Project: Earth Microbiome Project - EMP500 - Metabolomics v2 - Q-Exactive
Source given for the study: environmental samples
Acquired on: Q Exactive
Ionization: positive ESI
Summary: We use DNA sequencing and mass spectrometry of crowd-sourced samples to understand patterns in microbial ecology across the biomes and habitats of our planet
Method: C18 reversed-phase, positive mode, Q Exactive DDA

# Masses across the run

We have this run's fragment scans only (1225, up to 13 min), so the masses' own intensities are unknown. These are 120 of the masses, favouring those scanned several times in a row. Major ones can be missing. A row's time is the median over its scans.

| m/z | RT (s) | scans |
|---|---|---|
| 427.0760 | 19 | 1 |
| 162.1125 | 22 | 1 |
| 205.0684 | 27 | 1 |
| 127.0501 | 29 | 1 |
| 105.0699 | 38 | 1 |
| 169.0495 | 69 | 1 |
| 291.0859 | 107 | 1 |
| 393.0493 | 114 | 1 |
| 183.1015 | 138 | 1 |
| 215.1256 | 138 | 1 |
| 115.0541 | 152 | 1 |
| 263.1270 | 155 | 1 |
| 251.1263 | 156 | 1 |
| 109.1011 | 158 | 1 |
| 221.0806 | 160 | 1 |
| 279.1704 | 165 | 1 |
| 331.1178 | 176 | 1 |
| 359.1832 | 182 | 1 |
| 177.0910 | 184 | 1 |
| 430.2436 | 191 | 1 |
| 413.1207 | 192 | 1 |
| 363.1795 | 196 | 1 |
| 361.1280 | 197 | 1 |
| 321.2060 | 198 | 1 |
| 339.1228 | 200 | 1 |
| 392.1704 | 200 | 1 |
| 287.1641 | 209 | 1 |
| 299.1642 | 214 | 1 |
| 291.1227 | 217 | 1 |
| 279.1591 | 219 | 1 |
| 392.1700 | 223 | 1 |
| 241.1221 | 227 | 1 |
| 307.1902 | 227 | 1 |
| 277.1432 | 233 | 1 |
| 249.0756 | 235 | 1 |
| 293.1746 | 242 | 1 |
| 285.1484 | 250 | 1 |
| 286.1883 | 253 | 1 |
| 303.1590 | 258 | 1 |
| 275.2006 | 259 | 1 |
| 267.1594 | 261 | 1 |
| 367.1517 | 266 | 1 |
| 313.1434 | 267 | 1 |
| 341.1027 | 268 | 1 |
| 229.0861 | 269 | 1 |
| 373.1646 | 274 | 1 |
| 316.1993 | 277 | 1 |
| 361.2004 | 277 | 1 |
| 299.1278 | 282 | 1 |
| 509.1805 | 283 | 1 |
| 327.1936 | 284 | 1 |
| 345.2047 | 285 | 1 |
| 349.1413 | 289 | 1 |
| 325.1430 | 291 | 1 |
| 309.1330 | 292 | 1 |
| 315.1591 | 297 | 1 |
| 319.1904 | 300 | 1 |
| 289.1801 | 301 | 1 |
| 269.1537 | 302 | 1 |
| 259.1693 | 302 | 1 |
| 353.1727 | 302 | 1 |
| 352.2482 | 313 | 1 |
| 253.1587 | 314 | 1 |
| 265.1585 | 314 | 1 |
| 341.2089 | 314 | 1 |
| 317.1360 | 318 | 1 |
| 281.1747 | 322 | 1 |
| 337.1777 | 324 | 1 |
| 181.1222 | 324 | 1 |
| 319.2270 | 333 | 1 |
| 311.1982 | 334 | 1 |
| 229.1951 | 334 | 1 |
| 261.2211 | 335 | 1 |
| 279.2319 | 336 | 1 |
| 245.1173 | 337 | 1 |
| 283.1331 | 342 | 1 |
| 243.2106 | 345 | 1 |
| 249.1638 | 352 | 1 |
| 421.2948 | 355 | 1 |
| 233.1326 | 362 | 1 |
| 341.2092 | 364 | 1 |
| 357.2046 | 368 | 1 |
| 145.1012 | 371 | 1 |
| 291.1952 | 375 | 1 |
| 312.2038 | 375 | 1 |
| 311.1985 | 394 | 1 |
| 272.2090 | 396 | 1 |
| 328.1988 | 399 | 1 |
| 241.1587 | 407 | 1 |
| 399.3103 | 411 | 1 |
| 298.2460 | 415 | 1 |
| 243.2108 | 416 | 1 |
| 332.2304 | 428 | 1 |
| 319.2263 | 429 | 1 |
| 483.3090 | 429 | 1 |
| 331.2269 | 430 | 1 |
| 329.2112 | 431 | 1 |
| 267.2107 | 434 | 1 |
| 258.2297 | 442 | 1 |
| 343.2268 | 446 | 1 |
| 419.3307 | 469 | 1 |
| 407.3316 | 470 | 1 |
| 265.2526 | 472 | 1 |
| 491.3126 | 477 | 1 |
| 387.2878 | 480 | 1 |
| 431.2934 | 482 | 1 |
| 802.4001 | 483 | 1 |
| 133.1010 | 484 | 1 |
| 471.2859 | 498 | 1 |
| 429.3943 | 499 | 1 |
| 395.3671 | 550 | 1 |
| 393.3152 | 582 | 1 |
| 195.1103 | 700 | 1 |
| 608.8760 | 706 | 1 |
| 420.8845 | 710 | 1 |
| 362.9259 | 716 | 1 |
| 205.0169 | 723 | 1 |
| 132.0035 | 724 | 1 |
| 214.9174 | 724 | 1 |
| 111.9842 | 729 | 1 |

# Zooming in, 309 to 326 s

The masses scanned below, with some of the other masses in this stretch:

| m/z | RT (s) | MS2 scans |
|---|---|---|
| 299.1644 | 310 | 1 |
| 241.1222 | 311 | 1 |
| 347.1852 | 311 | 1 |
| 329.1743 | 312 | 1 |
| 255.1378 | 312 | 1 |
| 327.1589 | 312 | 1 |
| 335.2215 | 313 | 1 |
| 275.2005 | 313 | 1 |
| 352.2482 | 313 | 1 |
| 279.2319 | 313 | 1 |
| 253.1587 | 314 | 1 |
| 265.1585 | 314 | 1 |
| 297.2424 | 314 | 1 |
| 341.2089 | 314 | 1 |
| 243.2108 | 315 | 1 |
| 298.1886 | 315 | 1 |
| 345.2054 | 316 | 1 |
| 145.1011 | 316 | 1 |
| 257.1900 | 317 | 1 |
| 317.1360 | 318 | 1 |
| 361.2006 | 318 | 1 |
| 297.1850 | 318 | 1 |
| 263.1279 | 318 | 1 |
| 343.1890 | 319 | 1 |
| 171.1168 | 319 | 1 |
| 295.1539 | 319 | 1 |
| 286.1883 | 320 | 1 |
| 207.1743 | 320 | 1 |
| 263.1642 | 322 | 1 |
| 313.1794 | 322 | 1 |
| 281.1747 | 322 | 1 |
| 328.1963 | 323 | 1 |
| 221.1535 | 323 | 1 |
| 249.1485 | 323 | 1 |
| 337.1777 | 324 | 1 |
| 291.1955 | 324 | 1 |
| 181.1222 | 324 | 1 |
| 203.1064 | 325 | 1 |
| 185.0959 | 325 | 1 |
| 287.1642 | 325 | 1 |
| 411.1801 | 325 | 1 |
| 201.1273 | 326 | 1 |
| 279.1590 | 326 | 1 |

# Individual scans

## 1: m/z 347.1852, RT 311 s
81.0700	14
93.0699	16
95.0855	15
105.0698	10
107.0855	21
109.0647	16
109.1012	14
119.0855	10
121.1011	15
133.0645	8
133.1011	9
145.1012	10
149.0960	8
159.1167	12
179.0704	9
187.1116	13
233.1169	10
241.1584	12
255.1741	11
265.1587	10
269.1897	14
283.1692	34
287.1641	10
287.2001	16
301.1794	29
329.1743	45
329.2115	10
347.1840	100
Composition C20H27O5+; not identified further.
Annotated peaks: 81.0700 = C6H9+; 93.0699 = C7H9+; 95.0855 = C7H11+; 105.0698 = C8H9+; 107.0855 = C8H11+; 109.0647 = C7H9O+; 109.1012 = C8H13+; 119.0855 = C9H11+; 133.0645 = C9H9O+; 149.0960 = C10H13O+; 179.0704 = C10H11O3+; 187.1116 = C13H15O+; 233.1169 = C14H17O3+; 241.1584 = C17H21O+; 255.1741 = C18H23O+ (loss of C2H4O4); 265.1587 = C19H21O+; 269.1897 = C19H25O+ (loss of CH2O4); 283.1692 = C19H23O2+ (loss of CH2O2 + H2O); 287.1641 = C18H23O3+ (loss of C2H4O2); 301.1794 = C19H25O3+ (loss of CH2O2); 329.1743 = C20H25O4+ (loss of H2O); 347.1840 = C20H27O5+ (precursor)

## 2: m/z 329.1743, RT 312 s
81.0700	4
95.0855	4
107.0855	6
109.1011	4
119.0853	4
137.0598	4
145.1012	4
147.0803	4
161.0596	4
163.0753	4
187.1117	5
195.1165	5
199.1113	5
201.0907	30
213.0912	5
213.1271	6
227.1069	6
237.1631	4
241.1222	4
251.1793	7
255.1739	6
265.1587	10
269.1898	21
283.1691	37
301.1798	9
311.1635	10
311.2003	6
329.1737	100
Composition C20H25O4+; not identified further.
Annotated peaks: 81.0700 = C6H9+; 95.0855 = C7H11+; 107.0855 = C8H11+; 109.1011 = C8H13+; 119.0853 = C9H11+; 137.0598 = C8H9O2+; 147.0803 = C10H11O+; 161.0596 = C10H9O2+; 163.0753 = C10H11O2+; 187.1117 = C13H15O+; 195.1165 = C15H15+; 199.1113 = C14H15O+; 201.0907 = C13H13O2+; 213.0912 = C14H13O2+; 213.1271 = C15H17O+; 227.1069 = C15H15O2+; 237.1631 = C18H21+ (loss of C2H4O4); 241.1222 = C16H17O2+ (loss of C4H8O2); 251.1793 = C19H23+ (loss of CH2O4); 255.1739 = C18H23O+ (loss of C2H2O3); 265.1587 = C19H21O+ (loss of CH2O2 + H2O); 283.1691 = C19H23O2+ (loss of CH2O2); 301.1798 = C19H25O3+ (loss of CO); 311.1635 = C20H23O3+ (loss of H2O); 329.1737 = C20H25O4+ (precursor)

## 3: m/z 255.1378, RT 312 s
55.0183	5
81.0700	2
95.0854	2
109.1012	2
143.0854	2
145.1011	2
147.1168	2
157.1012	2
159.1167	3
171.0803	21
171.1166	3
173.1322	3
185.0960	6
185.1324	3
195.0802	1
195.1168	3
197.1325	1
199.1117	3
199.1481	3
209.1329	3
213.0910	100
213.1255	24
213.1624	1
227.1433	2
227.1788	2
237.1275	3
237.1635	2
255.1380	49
Composition C17H19O2+; not identified further.
Annotated peaks: 55.0183 = C3H3O+; 171.0803 = C12H11O+ (loss of C5H8O); 185.0960 = C13H13O+ (loss of C4H6O); 213.0910 = C14H13O2+ (loss of C3H6); 255.1380 = C17H19O2+ (precursor)

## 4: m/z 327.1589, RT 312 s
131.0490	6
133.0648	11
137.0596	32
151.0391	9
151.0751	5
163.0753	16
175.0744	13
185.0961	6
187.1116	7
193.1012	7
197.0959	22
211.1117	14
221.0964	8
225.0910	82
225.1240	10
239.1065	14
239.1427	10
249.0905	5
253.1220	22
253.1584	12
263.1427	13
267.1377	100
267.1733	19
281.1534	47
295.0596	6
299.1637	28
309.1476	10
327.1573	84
Composition C20H23O4+; not identified further.
Annotated peaks: 131.0490 = C9H7O+; 133.0648 = C9H9O+; 137.0596 = C8H9O2+; 151.0391 = C8H7O3+; 151.0751 = C9H11O2+; 163.0753 = C10H11O2+; 175.0744 = C11H11O2+; 185.0961 = C13H13O+; 187.1116 = C13H15O+; 193.1012 = C15H13+; 197.0959 = C14H13O+; 211.1117 = C15H15O+; 221.0964 = C16H13O+; 225.0910 = C15H13O2+; 239.1065 = C16H15O2+ (loss of C4H8O2); 239.1427 = C17H19O+ (loss of C3H4O3); 249.0905 = C17H13O2+; 253.1220 = C17H17O2+ (loss of C3H6O2); 253.1584 = C18H21O+ (loss of C2H2O3); 263.1427 = C19H19O+ (loss of CH2O2 + H2O); 267.1377 = C18H19O2+ (loss of C2H4O2); 281.1534 = C19H21O2+ (loss of CH2O2); 299.1637 = C19H23O3+ (loss of CO); 309.1476 = C20H21O3+ (loss of H2O); 327.1573 = C20H23O4+ (precursor)

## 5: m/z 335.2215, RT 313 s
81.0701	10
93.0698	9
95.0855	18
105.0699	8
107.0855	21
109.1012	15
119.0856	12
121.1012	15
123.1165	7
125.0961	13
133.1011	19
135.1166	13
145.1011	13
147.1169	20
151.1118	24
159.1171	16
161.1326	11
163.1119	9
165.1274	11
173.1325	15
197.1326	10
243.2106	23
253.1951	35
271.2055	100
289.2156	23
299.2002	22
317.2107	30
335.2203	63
Likely formula C20H30O4 ([M+H]+, ion C20H31O4+).
Annotated peaks: 81.0701 = C6H9+; 93.0698 = C7H9+; 95.0855 = C7H11+; 105.0699 = C8H9+; 107.0855 = C8H11+; 109.1012 = C8H13+; 119.0856 = C9H11+; 123.1165 = C9H15+; 125.0961 = C8H13O+; 135.1166 = C10H15+; 151.1118 = C10H15O+; 161.1326 = C12H17+; 163.1119 = C11H15O+; 165.1274 = C11H17O+; 173.1325 = C13H17+; 243.2106 = C18H27+ (loss of C2H4O4); 253.1951 = C19H25+; 271.2055 = C19H27O+ (loss of CH2O2 + H2O); 289.2156 = C19H29O2+ (loss of CH2O2); 299.2002 = C20H27O2+ (loss of 2 H2O); 317.2107 = C20H29O3+ (loss of H2O); 335.2203 = C20H31O4+ (precursor)
Candidates for C20H30O4 [M+H]+, with the chance of each: 0.10 C=CC1(C)CC(O)C2(CCC3C(C)(C(=O)O)CCCC3(C)C2=O)C1; 0.05 8alpha-8-Hydroxy-12-oxo-13-abieten-18-oic acid, CC(C)C1=CC2(O)CCC3C(C)(C(=O)O)CCCC3(C)C2CC1=O; 0.04 CC1C(=O)C23CCC4C(C)(C(=O)O)CCCC4(C)C2(O)CCC1C3; 0.81 not listed

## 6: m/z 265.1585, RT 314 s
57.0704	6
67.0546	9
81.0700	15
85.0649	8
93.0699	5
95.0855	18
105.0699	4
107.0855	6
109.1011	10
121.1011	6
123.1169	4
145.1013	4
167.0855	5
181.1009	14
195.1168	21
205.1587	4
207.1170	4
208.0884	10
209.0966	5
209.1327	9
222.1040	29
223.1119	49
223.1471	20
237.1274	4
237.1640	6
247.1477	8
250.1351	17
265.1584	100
Composition C19H21O+; not identified further.
Annotated peaks: 57.0704 = C4H9+; 67.0546 = C5H7+; 81.0700 = C6H9+; 85.0649 = C5H9O+; 93.0699 = C7H9+; 95.0855 = C7H11+; 105.0699 = C8H9+; 107.0855 = C8H11+; 109.1011 = C8H13+; 123.1169 = C9H15+; 167.0855 = C13H11+ (loss of C6H10O); 181.1009 = C14H13+ (loss of C5H8O); 195.1168 = C15H15+ (loss of C4H6O); 207.1170 = C16H15+ (loss of C3H6O); 208.0884 = C15H12O+•; 209.0966 = C15H13O+ (loss of C4H8); 209.1327 = C16H17+ (loss of C3H4O); 222.1040 = C16H14O+•; 223.1119 = C16H15O+ (loss of C3H6); 223.1471 = C17H19+ (loss of C2H2O); 237.1274 = C17H17O+ (loss of C2H4); 237.1640 = C18H21+ (loss of CO); 247.1477 = C19H19+ (loss of H2O); 250.1351 = C18H18O+•; 265.1584 = C19H21O+ (precursor)

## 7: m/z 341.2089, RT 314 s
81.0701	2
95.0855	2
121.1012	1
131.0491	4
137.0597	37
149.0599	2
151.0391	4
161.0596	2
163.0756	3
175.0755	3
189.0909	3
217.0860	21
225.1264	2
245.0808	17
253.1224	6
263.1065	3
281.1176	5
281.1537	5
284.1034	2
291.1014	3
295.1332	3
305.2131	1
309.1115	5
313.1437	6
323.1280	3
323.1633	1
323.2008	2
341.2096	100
Best ion formula, uncertain: C20H30NaO3+.

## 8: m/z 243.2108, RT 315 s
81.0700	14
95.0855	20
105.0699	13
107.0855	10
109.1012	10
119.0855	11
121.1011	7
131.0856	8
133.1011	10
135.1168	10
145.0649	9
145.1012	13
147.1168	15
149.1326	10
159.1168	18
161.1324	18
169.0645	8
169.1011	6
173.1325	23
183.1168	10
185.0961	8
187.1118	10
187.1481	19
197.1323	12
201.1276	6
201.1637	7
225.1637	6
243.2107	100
Best ion formula, uncertain: C18H27+.
Annotated peaks: 81.0700 = C6H9+; 95.0855 = C7H11+; 105.0699 = C8H9+; 107.0855 = C8H11+; 109.1012 = C8H13+; 119.0855 = C9H11+; 135.1168 = C10H15+; 149.1326 = C11H17+ (loss of C7H10); 161.1324 = C12H17+ (loss of C6H10); 173.1325 = C13H17+ (loss of C5H10); 187.1481 = C14H19+ (loss of C4H8); 201.1637 = C15H21+ (loss of C3H6); 243.2107 = C18H27+ (precursor)

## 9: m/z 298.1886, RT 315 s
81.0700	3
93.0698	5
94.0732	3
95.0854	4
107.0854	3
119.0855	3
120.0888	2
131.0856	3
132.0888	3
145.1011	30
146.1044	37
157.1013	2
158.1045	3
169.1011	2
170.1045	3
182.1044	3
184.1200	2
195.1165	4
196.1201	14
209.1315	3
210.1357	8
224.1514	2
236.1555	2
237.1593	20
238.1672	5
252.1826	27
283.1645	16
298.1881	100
Best ion formula, uncertain: C20H25O2+. The selected precursor is its M+1 isotope peak.

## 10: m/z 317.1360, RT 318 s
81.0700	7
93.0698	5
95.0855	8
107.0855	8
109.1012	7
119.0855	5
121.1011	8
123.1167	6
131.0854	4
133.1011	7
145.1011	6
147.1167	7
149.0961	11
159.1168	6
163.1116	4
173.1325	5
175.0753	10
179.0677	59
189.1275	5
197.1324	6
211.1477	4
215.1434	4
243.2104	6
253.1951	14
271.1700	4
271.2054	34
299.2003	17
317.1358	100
Best ion formula, uncertain: C16H22NaO5+.
Annotated peaks: 81.0700 = C6H9+; 93.0698 = C7H9+; 95.0855 = C7H11+; 107.0855 = C8H11+; 109.1012 = C8H13+; 119.0855 = C9H11+; 123.1167 = C9H15+; 149.0961 = C10H13O+; 163.1116 = C11H15O+; 173.1325 = C13H17+; 175.0753 = C11H11O2+; 179.0677 = C8H12NaO3+; 189.1275 = C13H17O+; 197.1324 = C15H17+; 215.1434 = C15H19O+; 317.1358 = C16H22NaO5+ (precursor)

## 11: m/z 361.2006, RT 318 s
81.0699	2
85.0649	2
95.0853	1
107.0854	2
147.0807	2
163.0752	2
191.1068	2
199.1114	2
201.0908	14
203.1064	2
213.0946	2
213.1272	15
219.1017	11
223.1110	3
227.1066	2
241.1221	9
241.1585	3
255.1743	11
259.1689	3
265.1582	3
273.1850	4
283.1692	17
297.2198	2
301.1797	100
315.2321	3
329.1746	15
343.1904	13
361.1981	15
Composition C21H29O5+; not identified further. Class: Prenol lipids.
Annotated peaks: 201.0908 = C13H13O2+; 213.1272 = C15H17O+; 219.1017 = C13H15O3+; 241.1221 = C16H17O2+; 255.1743 = C18H23O+; 273.1850 = C18H25O2+ (loss of C3H4O3); 283.1692 = C19H23O2+ (loss of C2H6O3); 301.1797 = C19H25O3+ (loss of C2H4O2); 329.1746 = C20H25O4+ (loss of CH4O); 343.1904 = C21H27O4+ (loss of H2O); 361.1981 = C21H29O5+ (precursor)

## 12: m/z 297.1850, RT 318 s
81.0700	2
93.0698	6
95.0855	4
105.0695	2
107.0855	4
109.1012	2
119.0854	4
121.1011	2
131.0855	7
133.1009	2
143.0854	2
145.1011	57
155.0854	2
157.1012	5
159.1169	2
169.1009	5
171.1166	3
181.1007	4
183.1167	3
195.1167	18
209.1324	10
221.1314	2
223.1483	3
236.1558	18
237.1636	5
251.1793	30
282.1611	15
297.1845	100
Composition C20H25O2+; not identified further. Class: Prenol lipids.
Annotated peaks: 93.0698 = C7H9+; 95.0855 = C7H11+; 107.0855 = C8H11+; 119.0854 = C9H11+; 143.0854 = C11H11+; 157.1012 = C12H13+; 169.1009 = C13H13+; 171.1166 = C13H15+; 181.1007 = C14H13+; 183.1167 = C14H15+; 195.1167 = C15H15+; 209.1324 = C16H17+ (loss of C4H8O2); 223.1483 = C17H19+ (loss of C3H6O2); 236.1558 = C18H20+•; 237.1636 = C18H21+ (loss of C2H4O2); 251.1793 = C19H23+ (loss of CH2O2); 282.1611 = C19H22O2+•; 297.1845 = C20H25O2+ (precursor)

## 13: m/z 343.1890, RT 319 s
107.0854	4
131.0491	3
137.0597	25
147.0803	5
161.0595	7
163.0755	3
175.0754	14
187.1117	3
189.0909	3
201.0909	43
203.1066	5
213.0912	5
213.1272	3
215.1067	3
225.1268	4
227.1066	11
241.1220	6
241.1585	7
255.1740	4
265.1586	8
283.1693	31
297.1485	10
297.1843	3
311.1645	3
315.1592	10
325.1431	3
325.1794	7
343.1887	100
Best ion formula, uncertain: C19H28NaO4+. Another ion of the same compound would help confirm this.
Annotated peaks: 107.0854 = C8H11+; 131.0491 = C9H7O+; 137.0597 = C8H9O2+; 147.0803 = C10H11O+; 161.0595 = C10H9O2+; 163.0755 = C10H11O2+; 175.0754 = C11H11O2+; 187.1117 = C13H15O+; 189.0909 = C12H13O2+; 201.0909 = C13H13O2+; 203.1066 = C13H15O2+; 213.1272 = C15H17O+; 215.1067 = C14H15O2+; 225.1268 = C16H17O+; 241.1220 = C16H17O2+; 241.1585 = C17H21O+; 255.1740 = C18H23O+; 265.1586 = C19H21O+; 283.1693 = C19H23O2+; 343.1887 = C19H28NaO4+ (precursor)

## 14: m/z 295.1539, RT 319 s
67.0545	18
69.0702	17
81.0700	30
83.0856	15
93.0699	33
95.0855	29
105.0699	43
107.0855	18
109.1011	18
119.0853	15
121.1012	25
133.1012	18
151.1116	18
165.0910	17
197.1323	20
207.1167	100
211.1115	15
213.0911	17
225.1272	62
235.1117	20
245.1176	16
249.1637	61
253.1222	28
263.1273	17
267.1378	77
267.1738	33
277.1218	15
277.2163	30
Best ion formula, uncertain: C16H23O5+.
Annotated peaks: 67.0545 = C5H7+; 69.0702 = C5H9+; 81.0700 = C6H9+; 83.0856 = C6H11+; 93.0699 = C7H9+; 95.0855 = C7H11+; 105.0699 = C8H9+; 107.0855 = C8H11+; 109.1011 = C8H13+; 119.0853 = C9H11+; 151.1116 = C10H15O+; 165.0910 = C10H13O2+; 197.1323 = C15H17+; 211.1115 = C15H15O+; 213.0911 = C14H13O2+; 245.1176 = C15H17O3+; 263.1273 = C15H19O4+ (loss of CH4O)

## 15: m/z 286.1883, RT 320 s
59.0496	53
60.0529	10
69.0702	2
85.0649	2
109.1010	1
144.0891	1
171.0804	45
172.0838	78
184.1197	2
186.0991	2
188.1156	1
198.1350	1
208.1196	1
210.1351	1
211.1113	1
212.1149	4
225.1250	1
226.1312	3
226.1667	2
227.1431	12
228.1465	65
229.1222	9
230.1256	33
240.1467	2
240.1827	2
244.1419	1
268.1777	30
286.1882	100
Neutral losses: H2O to 268.1777, C4H8 to 230.1256. Fragments with one fitting formula: 59.0496 C3H7O+.

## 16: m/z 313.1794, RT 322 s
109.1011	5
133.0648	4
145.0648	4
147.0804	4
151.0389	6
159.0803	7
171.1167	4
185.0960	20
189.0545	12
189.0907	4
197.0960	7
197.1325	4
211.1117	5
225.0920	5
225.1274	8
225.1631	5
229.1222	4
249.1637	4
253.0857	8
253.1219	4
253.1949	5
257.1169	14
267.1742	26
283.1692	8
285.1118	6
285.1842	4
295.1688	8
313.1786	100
Composition C20H25O3+; not identified further.
Annotated peaks: 109.1011 = C8H13+; 133.0648 = C9H9O+; 145.0648 = C10H9O+; 147.0804 = C10H11O+; 151.0389 = C8H7O3+; 159.0803 = C11H11O+; 171.1167 = C13H15+; 185.0960 = C13H13O+; 189.0545 = C11H9O3+; 189.0907 = C12H13O2+; 197.0960 = C14H13O+; 197.1325 = C15H17+; 211.1117 = C15H15O+; 225.1274 = C16H17O+ (loss of C4H8O2); 225.1631 = C17H21+ (loss of C3H4O3); 229.1222 = C15H17O2+ (loss of C5H8O); 249.1637 = C19H21+ (loss of CH2O2 + H2O); 253.1219 = C17H17O2+ (loss of C3H8O); 257.1169 = C16H17O3+ (loss of C4H8); 267.1742 = C19H23O+ (loss of CH2O2); 283.1692 = C19H23O2+ (loss of CH2O); 285.1842 = C19H25O2+ (loss of CO); 295.1688 = C20H23O2+ (loss of H2O); 313.1786 = C20H25O3+ (precursor)

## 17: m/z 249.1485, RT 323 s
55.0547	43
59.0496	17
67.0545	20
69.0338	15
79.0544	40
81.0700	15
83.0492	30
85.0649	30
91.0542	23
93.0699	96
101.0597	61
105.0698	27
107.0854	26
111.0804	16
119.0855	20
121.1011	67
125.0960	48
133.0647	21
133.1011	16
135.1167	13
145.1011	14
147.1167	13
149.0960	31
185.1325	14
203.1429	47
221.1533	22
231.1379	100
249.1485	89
Composition C15H21O3+; not identified further.
Annotated peaks: 55.0547 = C4H7+; 59.0496 = C3H7O+; 67.0545 = C5H7+; 69.0338 = C4H5O+; 79.0544 = C6H7+; 81.0700 = C6H9+; 83.0492 = C5H7O+; 85.0649 = C5H9O+; 91.0542 = C7H7+; 93.0699 = C7H9+; 101.0597 = C5H9O2+; 105.0698 = C8H9+; 107.0854 = C8H11+; 111.0804 = C7H11O+; 119.0855 = C9H11+; 125.0960 = C8H13O+; 133.0647 = C9H9O+; 135.1167 = C10H15+; 149.0960 = C10H13O+; 185.1325 = C14H17+ (loss of CH2O2 + H2O); 203.1429 = C14H19O+ (loss of CH2O2); 221.1533 = C14H21O2+ (loss of CO); 231.1379 = C15H19O2+ (loss of H2O); 249.1485 = C15H21O3+ (precursor)

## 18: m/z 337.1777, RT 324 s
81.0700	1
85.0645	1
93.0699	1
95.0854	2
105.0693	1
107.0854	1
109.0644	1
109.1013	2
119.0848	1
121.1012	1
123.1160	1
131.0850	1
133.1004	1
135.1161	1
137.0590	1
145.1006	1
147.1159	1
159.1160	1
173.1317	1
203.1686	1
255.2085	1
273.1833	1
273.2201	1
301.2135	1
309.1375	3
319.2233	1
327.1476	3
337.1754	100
Likely formula C20H26O3 ([M+Na]+, ion C20H26NaO3+). This scan alone may not settle the call.
Annotated peaks: 81.0700 = C6H9+; 85.0645 = C5H9O+; 93.0699 = C7H9+; 95.0854 = C7H11+; 105.0693 = C8H9+; 107.0854 = C8H11+; 109.0644 = C7H9O+; 109.1013 = C8H13+; 119.0848 = C9H11+; 123.1160 = C9H15+; 135.1161 = C10H15+; 137.0590 = C8H9O2+; 173.1317 = C13H17+; 337.1754 = C20H26NaO3+ (precursor)
Candidates for C20H26O3 [M+Na]+, with the chance of each: 0.43 4-Oxoretinoic acid, CC(C=CC1=C(C)C(=O)CCC1(C)C)=CC=CC(C)=CC(=O)O; 0.03 Momilactone A, C=CC1(C)CCC2C(=CC3OC(=O)C4(C)C(=O)CCC2(C)C34)C1; 0.54 not listed

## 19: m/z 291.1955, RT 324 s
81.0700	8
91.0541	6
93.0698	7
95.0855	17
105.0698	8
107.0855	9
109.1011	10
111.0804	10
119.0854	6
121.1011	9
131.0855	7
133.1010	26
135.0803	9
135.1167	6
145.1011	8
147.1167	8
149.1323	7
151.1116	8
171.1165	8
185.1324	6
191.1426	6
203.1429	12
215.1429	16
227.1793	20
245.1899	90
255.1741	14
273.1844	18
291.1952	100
Composition C18H27O3+; not identified further. This scan alone may not settle the call.
Annotated peaks: 81.0700 = C6H9+; 91.0541 = C7H7+; 93.0698 = C7H9+; 95.0855 = C7H11+; 105.0698 = C8H9+; 107.0855 = C8H11+; 109.1011 = C8H13+; 111.0804 = C7H11O+; 119.0854 = C9H11+; 135.0803 = C9H11O+; 135.1167 = C10H15+; 149.1323 = C11H17+; 151.1116 = C10H15O+; 171.1165 = C13H15+; 185.1324 = C14H17+; 191.1426 = C13H19O+; 203.1429 = C14H19O+ (loss of C4H8O2); 215.1429 = C15H19O+ (loss of C3H8O2); 227.1793 = C17H23+ (loss of CH2O2 + H2O); 245.1899 = C17H25O+ (loss of CH2O2); 255.1741 = C18H23O+ (loss of 2 H2O); 273.1844 = C18H25O2+ (loss of H2O); 291.1952 = C18H27O3+ (precursor)

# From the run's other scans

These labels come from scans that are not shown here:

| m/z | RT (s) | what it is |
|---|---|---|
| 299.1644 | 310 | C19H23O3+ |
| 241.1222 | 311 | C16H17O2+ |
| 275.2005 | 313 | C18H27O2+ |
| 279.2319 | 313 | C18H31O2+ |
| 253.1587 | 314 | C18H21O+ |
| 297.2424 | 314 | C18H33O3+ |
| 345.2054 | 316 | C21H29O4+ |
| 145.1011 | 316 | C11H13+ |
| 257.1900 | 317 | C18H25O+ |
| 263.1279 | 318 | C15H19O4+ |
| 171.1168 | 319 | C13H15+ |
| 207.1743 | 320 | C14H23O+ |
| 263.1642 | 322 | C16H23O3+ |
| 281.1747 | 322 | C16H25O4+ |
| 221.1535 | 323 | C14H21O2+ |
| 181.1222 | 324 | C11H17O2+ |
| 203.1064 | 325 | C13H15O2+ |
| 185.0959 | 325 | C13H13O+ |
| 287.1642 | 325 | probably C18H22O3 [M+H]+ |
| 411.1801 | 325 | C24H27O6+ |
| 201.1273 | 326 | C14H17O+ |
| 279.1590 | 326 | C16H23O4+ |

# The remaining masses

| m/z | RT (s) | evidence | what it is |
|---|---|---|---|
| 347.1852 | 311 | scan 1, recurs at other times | C20H27O5+ (perhaps background, or a peak's tail) |
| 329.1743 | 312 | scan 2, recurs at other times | C20H25O4+ (perhaps background, or a peak's tail) |
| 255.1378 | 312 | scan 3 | C17H19O2+ |
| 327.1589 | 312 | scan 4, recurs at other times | C20H23O4+ (perhaps background, or a peak's tail) |
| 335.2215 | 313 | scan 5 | probably C20H30O4 [M+H]+ |
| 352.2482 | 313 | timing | probably [M+NH4]+ of the molecule that gives 335.2215 (C20H30O4) |
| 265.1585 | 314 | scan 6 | C19H21O+ |
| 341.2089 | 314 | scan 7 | tentatively C20H30NaO3+ |
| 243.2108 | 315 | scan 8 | tentatively C18H27+ |
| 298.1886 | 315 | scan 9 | perhaps an isotope peak of C20H25O2+ |
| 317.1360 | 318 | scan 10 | tentatively C16H22NaO5+ |
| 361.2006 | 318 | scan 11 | C21H29O5+ |
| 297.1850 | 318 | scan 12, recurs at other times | C20H25O2+ (perhaps background, or a peak's tail) |
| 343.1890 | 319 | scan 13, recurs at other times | tentatively C19H28NaO4+ (perhaps background, or a peak's tail) |
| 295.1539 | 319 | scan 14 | tentatively C16H23O5+ |
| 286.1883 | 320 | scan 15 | not assigned |
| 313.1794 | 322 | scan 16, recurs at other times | C20H25O3+ (perhaps background, or a peak's tail) |
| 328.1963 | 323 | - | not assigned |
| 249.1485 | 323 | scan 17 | C15H21O3+ |
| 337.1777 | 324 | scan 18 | probably C20H26O3 [M+Na]+ |
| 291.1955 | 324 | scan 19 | probably C18H27O3+ |

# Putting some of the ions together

- At 313 s, 2 masses probably come from one molecule, C20H30O4: 335.2215 [M+H]+ and 352.2482 [M+NH4]+.